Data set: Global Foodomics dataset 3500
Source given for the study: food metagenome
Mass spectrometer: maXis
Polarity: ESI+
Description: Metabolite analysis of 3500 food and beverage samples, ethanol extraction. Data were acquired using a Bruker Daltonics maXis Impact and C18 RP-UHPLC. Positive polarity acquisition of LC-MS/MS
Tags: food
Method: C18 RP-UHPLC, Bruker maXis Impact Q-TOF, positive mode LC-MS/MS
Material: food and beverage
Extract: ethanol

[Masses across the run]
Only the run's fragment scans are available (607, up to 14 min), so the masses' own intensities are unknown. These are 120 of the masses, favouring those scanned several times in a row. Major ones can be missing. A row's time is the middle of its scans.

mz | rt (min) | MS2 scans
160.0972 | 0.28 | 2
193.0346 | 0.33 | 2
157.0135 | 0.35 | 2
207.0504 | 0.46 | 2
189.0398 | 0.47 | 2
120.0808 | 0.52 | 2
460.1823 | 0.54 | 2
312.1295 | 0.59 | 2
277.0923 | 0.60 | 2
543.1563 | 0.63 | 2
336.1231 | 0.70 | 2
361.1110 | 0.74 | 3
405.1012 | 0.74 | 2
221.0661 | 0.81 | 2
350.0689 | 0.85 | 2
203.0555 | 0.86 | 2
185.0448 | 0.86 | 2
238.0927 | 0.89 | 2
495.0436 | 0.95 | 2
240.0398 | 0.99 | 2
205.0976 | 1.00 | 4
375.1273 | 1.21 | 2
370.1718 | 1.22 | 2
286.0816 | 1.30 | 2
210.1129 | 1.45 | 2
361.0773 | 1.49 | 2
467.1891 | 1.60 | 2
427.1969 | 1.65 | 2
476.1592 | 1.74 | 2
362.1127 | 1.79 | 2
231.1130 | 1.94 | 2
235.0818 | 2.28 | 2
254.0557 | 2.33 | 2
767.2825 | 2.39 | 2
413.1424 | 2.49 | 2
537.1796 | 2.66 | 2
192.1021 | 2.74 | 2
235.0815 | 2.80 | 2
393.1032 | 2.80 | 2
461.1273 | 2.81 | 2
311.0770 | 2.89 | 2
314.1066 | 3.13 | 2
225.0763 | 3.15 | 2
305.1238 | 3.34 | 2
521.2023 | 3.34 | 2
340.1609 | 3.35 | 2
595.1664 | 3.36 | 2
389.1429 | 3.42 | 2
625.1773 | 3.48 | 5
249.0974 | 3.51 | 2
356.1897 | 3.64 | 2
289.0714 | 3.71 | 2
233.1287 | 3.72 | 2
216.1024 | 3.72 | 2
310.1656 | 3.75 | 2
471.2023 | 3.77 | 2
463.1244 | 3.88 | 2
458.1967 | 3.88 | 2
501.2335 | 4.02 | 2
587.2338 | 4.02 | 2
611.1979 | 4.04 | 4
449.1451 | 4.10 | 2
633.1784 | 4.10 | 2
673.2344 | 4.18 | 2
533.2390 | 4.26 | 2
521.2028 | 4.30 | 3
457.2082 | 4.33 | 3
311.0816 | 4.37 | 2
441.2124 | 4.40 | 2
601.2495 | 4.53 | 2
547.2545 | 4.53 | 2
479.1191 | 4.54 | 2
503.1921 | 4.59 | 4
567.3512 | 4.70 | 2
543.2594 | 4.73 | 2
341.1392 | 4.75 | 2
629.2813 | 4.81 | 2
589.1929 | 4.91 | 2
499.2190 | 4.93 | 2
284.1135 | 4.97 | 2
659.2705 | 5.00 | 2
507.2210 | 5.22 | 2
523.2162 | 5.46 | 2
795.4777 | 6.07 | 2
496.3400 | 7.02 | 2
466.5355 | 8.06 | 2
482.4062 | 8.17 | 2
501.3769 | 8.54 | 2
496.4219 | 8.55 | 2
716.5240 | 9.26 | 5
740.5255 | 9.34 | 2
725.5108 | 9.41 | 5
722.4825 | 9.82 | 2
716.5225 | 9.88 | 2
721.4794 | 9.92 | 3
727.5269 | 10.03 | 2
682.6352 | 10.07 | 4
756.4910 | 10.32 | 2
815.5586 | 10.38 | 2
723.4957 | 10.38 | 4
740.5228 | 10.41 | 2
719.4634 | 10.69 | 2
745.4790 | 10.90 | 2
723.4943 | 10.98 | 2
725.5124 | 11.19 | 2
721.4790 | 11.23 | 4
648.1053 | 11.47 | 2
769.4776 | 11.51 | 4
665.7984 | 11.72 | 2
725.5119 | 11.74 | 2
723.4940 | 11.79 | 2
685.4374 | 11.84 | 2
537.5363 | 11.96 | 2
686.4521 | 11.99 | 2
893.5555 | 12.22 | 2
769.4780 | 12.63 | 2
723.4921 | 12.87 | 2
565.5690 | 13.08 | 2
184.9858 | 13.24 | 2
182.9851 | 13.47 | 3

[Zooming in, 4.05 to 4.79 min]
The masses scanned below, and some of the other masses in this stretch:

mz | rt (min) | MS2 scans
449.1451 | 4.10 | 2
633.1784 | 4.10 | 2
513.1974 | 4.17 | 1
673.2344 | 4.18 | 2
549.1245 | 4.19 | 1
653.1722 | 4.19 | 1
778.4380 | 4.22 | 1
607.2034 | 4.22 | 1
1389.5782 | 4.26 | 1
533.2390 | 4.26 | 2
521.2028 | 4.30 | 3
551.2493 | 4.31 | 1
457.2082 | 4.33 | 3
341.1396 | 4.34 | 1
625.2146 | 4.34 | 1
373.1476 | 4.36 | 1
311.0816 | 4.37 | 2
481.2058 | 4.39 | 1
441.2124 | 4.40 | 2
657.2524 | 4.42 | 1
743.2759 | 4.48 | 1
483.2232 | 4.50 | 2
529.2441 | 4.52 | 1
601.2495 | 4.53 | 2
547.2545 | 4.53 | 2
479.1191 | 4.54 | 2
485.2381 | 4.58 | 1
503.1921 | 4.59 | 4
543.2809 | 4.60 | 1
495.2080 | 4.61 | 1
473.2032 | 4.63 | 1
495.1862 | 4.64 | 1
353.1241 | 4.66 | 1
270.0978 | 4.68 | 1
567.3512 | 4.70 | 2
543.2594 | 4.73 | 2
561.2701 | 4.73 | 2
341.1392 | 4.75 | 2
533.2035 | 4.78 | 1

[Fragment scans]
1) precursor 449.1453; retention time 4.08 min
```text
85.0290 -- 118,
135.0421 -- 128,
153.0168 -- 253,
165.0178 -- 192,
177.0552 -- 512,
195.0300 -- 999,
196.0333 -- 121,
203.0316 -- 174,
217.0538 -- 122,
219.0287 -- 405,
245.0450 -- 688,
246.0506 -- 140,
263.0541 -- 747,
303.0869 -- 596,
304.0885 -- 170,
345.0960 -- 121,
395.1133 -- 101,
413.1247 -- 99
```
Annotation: Mass differences fit 3 H2O to 395.1133, C6H10O4 to 303.0869. Likely formula C22H24O10 ([M+H]+, ion C22H25O10+). Class: Flavonoids.

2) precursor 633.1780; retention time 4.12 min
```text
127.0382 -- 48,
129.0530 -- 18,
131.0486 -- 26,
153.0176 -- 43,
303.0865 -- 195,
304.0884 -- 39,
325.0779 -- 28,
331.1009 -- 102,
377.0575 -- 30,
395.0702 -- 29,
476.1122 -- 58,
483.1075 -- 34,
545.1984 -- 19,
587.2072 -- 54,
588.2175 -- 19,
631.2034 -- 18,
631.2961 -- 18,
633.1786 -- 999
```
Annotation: [M+Na]+ of C28H34O15; probably Neohesperidin, COc1ccc(C2CC(=O)c3c(O)cc(OC4OC(CO)C(O)C(O)C4OC4OC(C)C(O)C(O)C4O)cc3O2)cc1O or a near isomer. Class: Flavonoids.
Candidates for C28H34O15 [M+Na]+, with the chance of each: Neohesperidin, COc1ccc(C2CC(=O)c3c(O)cc(OC4OC(CO)C(O)C(O)C4OC4OC(C)C(O)C(O)C4O)cc3O2)cc1O (0.07); Hesperidin, COc1ccc(C2CC(=O)c3c(O)cc(OC4OC(COC5OC(C)C(O)C(O)C5O)C(O)C(O)C4O)cc3O2)cc1O (0.06); COc1cc(C2CC(=O)c3c(O)cc(OC4OC(CO)C(O)C(O)C4OC4OC(C)C(O)C(O)C4O)cc3O2)ccc1O (0.06); COc1ccc(C=CC(=O)c2c(O)cc(OC3OC(CO)C(O)C(O)C3OC3OC(C)C(O)C(O)C3O)cc2O)cc1O (0.06); Clematin, COc1cc(C2CC(=O)c3c(O)cc(OC4OC(COC5OC(C)C(O)C(O)C5O)C(O)C(O)C4O)cc3O2)ccc1O (0.04); not listed (0.71)

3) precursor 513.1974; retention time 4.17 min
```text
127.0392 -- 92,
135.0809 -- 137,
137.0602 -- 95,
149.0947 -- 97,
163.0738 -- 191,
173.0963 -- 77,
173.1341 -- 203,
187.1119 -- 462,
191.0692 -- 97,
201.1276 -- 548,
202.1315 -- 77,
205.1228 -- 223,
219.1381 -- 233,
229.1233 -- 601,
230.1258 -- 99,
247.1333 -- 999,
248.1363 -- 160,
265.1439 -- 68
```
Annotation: Likely formula C24H32O12 ([M+H]+, ion C24H33O12+). Class: Prenol lipids.

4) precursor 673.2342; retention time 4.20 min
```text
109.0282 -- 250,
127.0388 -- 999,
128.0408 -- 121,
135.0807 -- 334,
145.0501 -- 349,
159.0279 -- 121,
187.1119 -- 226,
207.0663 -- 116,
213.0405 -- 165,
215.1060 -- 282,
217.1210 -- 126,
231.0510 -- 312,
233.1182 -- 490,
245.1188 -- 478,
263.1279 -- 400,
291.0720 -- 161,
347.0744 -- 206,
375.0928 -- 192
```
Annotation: Likely formula C30H40O17 ([M+H]+, ion C30H41O17+).

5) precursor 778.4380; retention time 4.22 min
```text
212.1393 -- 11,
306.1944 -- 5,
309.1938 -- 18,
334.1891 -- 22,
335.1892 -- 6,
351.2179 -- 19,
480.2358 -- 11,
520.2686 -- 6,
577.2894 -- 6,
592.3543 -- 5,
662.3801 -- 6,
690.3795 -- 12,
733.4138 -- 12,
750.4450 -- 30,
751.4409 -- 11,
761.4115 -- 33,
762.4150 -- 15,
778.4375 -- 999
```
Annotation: Mass differences fit NH3 to 761.4115, CH3NO to 733.4138. Likely formula C38H55N11O7 ([M+H]+, ion C38H56N11O7+). Class: Carboxylic acids and derivatives.

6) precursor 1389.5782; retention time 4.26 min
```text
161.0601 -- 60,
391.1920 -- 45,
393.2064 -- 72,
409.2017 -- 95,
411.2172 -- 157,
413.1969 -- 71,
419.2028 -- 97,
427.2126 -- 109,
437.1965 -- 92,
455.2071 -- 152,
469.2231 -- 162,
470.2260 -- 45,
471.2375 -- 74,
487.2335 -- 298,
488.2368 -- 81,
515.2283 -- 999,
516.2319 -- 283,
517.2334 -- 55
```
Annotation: Ion formula probably C68H93O30+.
Candidates for C34H46O15 [2M+H]+, with the chance of each: Nomilin glucoside, CC(=O)OC1CC(=O)OC(C)(C)C2CC(=O)C3(C)C(CCC(C)(C(OC4OC(CO)C(O)C(O)C4O)c4ccoc4)C34OC4C(=O)O)C12C (0.16); CC(=O)OC(CC(=O)O)C1(C)C(C(C)(C)OC2OC(CO)C(O)C(O)C2O)CC(=O)C2(C)C1CCC1(C)C(c3ccoc3)OC(=O)C3OC312 (0.05); not listed (0.79)

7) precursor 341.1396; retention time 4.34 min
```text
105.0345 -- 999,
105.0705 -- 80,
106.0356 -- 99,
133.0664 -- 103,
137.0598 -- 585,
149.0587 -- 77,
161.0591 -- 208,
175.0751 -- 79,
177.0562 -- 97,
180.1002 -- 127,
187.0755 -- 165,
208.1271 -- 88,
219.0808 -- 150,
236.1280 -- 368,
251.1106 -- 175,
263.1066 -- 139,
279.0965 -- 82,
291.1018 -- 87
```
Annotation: Ion formula probably C20H21O5+.

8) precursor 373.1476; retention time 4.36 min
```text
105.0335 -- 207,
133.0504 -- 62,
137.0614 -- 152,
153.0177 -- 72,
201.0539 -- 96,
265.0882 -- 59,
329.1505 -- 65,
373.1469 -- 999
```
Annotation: Likely formula C15H26O9 ([M+Na]+, ion C15H26NaO9+). Class: Fatty Acyls. A better scan would help confirm this.
Candidates for C15H26O9 [M+Na]+, with the chance of each: CCCCCCOC1OC(COC(=O)CC(=O)O)C(O)C(O)C1O (in silico) (0.16); not listed (0.84)

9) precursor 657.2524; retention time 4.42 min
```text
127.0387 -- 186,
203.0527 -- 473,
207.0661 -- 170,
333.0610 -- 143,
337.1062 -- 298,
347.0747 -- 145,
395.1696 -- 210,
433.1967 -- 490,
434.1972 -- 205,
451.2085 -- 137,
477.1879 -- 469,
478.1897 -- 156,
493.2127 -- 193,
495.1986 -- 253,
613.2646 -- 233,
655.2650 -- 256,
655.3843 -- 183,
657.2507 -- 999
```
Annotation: Mass differences fit C6H10O5 to 495.1986, C6H12O6 to 477.1879. Likely formula C32H42O13 ([M+Na]+, ion C32H42NaO13+).
Candidates for C32H42O13 [M+Na]+, with the chance of each: Obacunone 17-glucoside, CC1(C)OC(=O)C=CC2(C)C1CC(=O)C1(C)C2CCC(C)(C(OC2OC(CO)C(O)C(O)C2O)c2ccoc2)C12OC2C(=O)O (0.50); CC1(C)OC(=O)CC(OC2OC(CO)C(O)C(O)C2O)C2(C)C1CC(=O)C1(C)C2CCC2(C)C(c3ccoc3)OC(=O)C3OC321 (0.04); not listed (0.46)

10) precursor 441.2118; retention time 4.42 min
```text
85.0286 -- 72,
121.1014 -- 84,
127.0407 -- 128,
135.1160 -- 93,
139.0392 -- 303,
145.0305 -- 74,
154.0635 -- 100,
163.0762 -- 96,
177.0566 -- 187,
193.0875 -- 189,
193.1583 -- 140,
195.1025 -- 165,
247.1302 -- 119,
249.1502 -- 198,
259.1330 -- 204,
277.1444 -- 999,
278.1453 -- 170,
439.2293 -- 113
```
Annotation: Likely formula C22H32O9 ([M+H]+, ion C22H33O9+). A better scan would help confirm this.

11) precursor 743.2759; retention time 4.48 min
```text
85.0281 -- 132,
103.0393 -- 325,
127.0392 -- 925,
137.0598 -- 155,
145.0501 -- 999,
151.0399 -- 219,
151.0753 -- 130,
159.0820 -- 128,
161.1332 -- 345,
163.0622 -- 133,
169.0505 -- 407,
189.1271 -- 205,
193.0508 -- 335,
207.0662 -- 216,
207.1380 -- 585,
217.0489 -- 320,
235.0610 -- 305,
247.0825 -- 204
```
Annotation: Ion formula probably C34H47O18+.

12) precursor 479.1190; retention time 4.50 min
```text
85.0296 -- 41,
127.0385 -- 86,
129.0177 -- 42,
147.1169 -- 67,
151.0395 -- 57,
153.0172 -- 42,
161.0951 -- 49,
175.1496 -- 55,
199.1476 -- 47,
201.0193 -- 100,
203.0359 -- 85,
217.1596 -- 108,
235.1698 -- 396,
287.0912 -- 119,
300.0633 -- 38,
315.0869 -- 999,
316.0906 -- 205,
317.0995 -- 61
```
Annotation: Ion formula probably C22H23O12+.

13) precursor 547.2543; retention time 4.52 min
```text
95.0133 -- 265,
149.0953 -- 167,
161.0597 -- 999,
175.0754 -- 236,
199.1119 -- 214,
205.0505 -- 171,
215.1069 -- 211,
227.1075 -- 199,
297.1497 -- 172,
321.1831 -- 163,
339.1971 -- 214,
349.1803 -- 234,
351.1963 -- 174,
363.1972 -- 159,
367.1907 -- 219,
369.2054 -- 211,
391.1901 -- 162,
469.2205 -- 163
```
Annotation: Mass differences fit C6H12O6 to 367.1907. Tentatively Methyl nomilinate, COC(=O)CC(OC(C)=O)C1(C)C(C(C)(C)O)CC(=O)C2(C)C1CCC1(C)C(c3ccoc3)OC(=O)C3OC312 or a related isomer (C29H38O10, [M+H]+).
Candidates for C29H38O10 [M+H]+, with the chance of each: Methyl nomilinate, COC(=O)CC(OC(C)=O)C1(C)C(C(C)(C)O)CC(=O)C2(C)C1CCC1(C)C(c3ccoc3)OC(=O)C3OC312 (0.40); not listed (0.60)

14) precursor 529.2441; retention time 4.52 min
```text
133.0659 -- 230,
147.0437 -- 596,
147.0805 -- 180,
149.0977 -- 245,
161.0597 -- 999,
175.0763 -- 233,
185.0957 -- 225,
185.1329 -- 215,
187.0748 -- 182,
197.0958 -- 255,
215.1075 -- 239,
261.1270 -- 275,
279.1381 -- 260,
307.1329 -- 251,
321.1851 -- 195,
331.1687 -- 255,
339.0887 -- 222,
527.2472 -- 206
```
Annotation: Appears at about the same time as scan 13, and the two masses fit one molecule, C29H38O10, as [M+H]+ there and [M+H-H2O]+ here. The ion is then C29H37O9+.

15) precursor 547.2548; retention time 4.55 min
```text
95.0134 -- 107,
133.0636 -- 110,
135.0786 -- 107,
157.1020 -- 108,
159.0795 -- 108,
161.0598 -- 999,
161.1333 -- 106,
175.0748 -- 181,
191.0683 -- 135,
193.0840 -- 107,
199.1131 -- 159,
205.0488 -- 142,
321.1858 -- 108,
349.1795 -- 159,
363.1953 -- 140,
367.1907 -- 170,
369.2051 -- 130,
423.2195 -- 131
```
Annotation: Ion formula C29H39O10+; adduct and structure open.

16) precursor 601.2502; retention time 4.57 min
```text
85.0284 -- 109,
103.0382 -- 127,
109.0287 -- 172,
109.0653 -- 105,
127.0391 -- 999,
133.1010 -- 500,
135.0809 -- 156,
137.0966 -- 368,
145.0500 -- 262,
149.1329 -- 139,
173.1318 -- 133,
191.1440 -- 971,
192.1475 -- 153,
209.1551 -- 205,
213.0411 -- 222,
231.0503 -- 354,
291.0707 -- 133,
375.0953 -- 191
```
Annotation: Likely formula C28H40O14 ([M+H]+, ion C28H41O14+).
Candidates for C28H40O14 [M+H]+, with the chance of each: CC1=CC(=O)CC(C)(C)C1C=CC(C)OC1OC(COC(=O)CC(=O)O)C(O)C(OC(=O)CC(C)(O)CC(=O)O)C1O (in silico) (0.19); not listed (0.81)

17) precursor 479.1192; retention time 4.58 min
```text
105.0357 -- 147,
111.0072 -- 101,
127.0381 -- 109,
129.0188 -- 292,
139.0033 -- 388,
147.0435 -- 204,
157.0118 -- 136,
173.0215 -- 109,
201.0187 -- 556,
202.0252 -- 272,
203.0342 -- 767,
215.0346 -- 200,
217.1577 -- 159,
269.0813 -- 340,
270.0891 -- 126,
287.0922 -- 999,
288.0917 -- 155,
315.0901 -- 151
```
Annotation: Ion formula C22H23O12+; adduct and structure open.

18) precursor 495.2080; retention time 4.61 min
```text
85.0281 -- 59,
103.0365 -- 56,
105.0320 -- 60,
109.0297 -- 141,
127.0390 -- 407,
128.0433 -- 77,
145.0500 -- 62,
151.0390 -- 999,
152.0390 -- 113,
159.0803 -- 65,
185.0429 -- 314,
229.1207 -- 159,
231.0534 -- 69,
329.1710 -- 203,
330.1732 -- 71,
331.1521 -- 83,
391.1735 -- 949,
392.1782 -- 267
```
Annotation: Ion formula C21H35O13+; adduct and structure open. A better scan would help confirm this.

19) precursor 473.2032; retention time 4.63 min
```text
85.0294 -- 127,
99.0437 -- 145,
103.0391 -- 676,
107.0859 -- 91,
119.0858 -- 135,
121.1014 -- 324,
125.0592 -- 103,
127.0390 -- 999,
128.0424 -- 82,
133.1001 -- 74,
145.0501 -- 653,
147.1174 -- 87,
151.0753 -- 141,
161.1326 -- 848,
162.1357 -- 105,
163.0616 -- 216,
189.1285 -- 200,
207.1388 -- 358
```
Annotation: Fragments with one fitting formula: 161.1326 C12H17+, 127.0390 C6H7O3+, 121.1014 C9H13+, 119.0858 C9H11+, 103.0391 C4H7O3+. No confident formula. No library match.

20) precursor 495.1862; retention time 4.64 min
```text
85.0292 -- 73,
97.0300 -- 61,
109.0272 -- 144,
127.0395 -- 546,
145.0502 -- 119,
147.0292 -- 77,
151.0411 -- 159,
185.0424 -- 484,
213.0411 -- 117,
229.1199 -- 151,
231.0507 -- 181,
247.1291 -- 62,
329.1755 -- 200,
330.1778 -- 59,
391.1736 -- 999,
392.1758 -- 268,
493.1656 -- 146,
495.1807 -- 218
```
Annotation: Fragments with one fitting formula: 127.0395 C6H7O3+, 85.0292 C4H5O2+. No confident formula. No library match.

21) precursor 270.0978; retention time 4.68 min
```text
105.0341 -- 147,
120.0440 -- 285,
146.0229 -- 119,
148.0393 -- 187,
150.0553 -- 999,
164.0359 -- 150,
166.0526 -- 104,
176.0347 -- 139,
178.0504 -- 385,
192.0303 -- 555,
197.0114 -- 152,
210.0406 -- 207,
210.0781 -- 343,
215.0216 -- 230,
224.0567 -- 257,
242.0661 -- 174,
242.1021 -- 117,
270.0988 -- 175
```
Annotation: Mass differences fit CO to 242.1021, C2H4 to 242.0661, C2H6O to 224.0567. Ion formula probably C12H16NO6+.

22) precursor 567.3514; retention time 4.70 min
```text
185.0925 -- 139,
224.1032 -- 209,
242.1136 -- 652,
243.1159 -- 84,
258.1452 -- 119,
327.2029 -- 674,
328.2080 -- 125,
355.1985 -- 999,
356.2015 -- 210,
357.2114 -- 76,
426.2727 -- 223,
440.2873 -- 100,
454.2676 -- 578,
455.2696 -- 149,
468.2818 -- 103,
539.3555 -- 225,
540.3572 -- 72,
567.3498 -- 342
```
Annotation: Likely formula C27H46N6O7 ([M+H]+, ion C27H47N6O7+). Class: Carboxylic acids and derivatives.
Candidates for C27H46N6O7 [M+H]+, with the chance of each: Cyclo(glycylleucylvalylleucylprolylseryl), CC(C)CC1N=C(O)C(C(C)C)N=C(O)C(CC(C)C)N=C(O)CN=C(O)C(CO)N=C(O)C2CCCN2C1=O (0.09); CCC(C)C1NC(=O)CNC(=O)C(CO)NC(=O)C2CCCN2C(=O)C(C(C)CC)NC(=O)C(C(C)C)NC1=O (in silico) (0.06); not listed (0.85)

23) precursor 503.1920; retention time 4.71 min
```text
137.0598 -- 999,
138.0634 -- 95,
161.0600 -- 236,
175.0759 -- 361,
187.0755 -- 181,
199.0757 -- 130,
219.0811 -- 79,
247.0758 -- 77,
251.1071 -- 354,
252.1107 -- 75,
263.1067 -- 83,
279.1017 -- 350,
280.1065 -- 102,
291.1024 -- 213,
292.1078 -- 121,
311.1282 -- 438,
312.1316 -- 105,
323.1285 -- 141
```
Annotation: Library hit: Dehydrodiconiferyl alcohol 4-O-beta-D-glucopyranoside; C26H32O11; [M+H-H2O]+; OCC=Cc1cc(OC)c2c(c1)C(CO)C(c1ccc(OC3OC(CO)C(O)C(O)C3O)c(OC)c1)O2. No standard was run, so an isomer is possible. Compound class: 2-arylbenzofuran flavonoids.

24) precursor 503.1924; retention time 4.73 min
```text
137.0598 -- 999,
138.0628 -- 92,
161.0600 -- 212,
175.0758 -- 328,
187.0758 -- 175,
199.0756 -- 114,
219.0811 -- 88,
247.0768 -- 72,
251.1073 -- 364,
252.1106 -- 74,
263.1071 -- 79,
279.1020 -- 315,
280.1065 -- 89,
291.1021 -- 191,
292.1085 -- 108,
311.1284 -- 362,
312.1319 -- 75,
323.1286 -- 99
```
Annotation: Dehydrodiconiferyl alcohol 4-O-beta-D-glucopyranoside, C26H32O11, [M+H-H2O]+, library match (level 2). SMILES O(c1ccc(C2Oc3c(OC)cc(C=CCO)cc3C2CO)cc1OC)C1OC(CO)C(O)C(O)C1O Regioisomers cannot be ruled out by MS2.

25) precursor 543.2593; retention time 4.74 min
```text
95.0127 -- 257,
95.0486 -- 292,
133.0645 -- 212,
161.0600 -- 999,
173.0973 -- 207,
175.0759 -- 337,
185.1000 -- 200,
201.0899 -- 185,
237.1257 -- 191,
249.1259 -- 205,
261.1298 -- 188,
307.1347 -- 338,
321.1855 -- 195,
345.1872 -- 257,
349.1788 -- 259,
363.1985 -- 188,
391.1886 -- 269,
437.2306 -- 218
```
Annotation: Likely formula C30H38O9 ([M+H]+, ion C30H39O9+).
Candidates for C30H38O9 [M+H]+, with the chance of each: 7-Deacetoxy-7-Oxokhivorin, CC(=O)OC1CC(OC(C)=O)C2(C)C(CC(=O)C3(C)C2CCC2(C)C(c4ccoc4)OC(=O)C4OC423)C1(C)C (0.15); CC(C)CCC1(C)OC2CC(=O)OCC23C1C(=O)C(O)C1(C)C3CCC2(C)C(c3ccoc3)OC(=O)C3OC321 (0.03); not listed (0.82)

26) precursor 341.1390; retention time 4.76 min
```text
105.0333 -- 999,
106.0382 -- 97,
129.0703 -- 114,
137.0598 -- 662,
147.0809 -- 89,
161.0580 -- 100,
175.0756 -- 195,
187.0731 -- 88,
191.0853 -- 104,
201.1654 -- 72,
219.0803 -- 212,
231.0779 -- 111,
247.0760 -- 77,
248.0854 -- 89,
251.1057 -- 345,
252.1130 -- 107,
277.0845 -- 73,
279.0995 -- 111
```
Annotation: Ion formula C20H21O5+; adduct and structure open.

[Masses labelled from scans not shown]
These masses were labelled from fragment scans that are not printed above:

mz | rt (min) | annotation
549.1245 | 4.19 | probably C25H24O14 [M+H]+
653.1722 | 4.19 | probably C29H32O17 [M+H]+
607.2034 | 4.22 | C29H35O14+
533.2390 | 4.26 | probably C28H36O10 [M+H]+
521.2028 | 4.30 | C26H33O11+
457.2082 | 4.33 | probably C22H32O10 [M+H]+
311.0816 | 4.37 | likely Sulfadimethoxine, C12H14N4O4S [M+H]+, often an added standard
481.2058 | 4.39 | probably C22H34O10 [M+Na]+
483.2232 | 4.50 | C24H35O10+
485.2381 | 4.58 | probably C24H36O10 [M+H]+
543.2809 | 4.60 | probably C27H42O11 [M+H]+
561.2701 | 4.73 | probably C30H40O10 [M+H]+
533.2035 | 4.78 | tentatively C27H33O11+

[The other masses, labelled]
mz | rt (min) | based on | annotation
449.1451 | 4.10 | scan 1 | probably C22H24O10 [M+H]+
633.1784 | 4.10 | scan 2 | likely Neohesperidin or an isomer, C28H34O15 [M+Na]+
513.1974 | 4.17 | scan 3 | probably C24H32O12 [M+H]+
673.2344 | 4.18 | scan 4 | probably C30H40O17 [M+H]+
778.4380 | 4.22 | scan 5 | probably C38H55N11O7 [M+H]+
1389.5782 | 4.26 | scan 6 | tentatively C68H93O30+
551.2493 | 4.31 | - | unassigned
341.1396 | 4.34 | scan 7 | tentatively C20H21O5+
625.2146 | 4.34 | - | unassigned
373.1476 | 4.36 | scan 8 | probably C15H26O9 [M+Na]+
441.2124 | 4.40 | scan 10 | probably C22H32O9 [M+H]+
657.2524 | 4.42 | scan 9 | probably C32H42O13 [M+Na]+
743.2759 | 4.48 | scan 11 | tentatively C34H47O18+
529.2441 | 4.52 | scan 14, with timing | probably [M+H-H2O]+ of the molecule that gives 547.2545 (tentatively Methyl nomilinate or an isomer)
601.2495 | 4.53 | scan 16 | probably C28H40O14 [M+H]+
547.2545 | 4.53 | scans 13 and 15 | tentatively Methyl nomilinate or an isomer, C29H38O10 [M+H]+
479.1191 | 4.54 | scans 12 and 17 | tentatively C22H23O12+
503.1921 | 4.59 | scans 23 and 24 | putatively Dehydrodiconiferyl alcohol 4-O-beta-D-glucopyranoside or an isomer, C26H32O11 [M+H-H2O]+
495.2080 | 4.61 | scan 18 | probably C21H35O13+
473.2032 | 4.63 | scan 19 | unassigned
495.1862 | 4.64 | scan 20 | unassigned
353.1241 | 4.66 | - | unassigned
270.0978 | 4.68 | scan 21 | tentatively C12H16NO6+
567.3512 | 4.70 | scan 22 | probably C27H46N6O7 [M+H]+
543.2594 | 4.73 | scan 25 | probably C30H38O9 [M+H]+
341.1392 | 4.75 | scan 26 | C20H21O5+

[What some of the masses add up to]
- At 4.53 min, 2 masses probably come from one molecule, tentatively Methyl nomilinate or an isomer (C29H38O10): 547.2545 [M+H]+ and 529.2441 [M+H-H2O]+.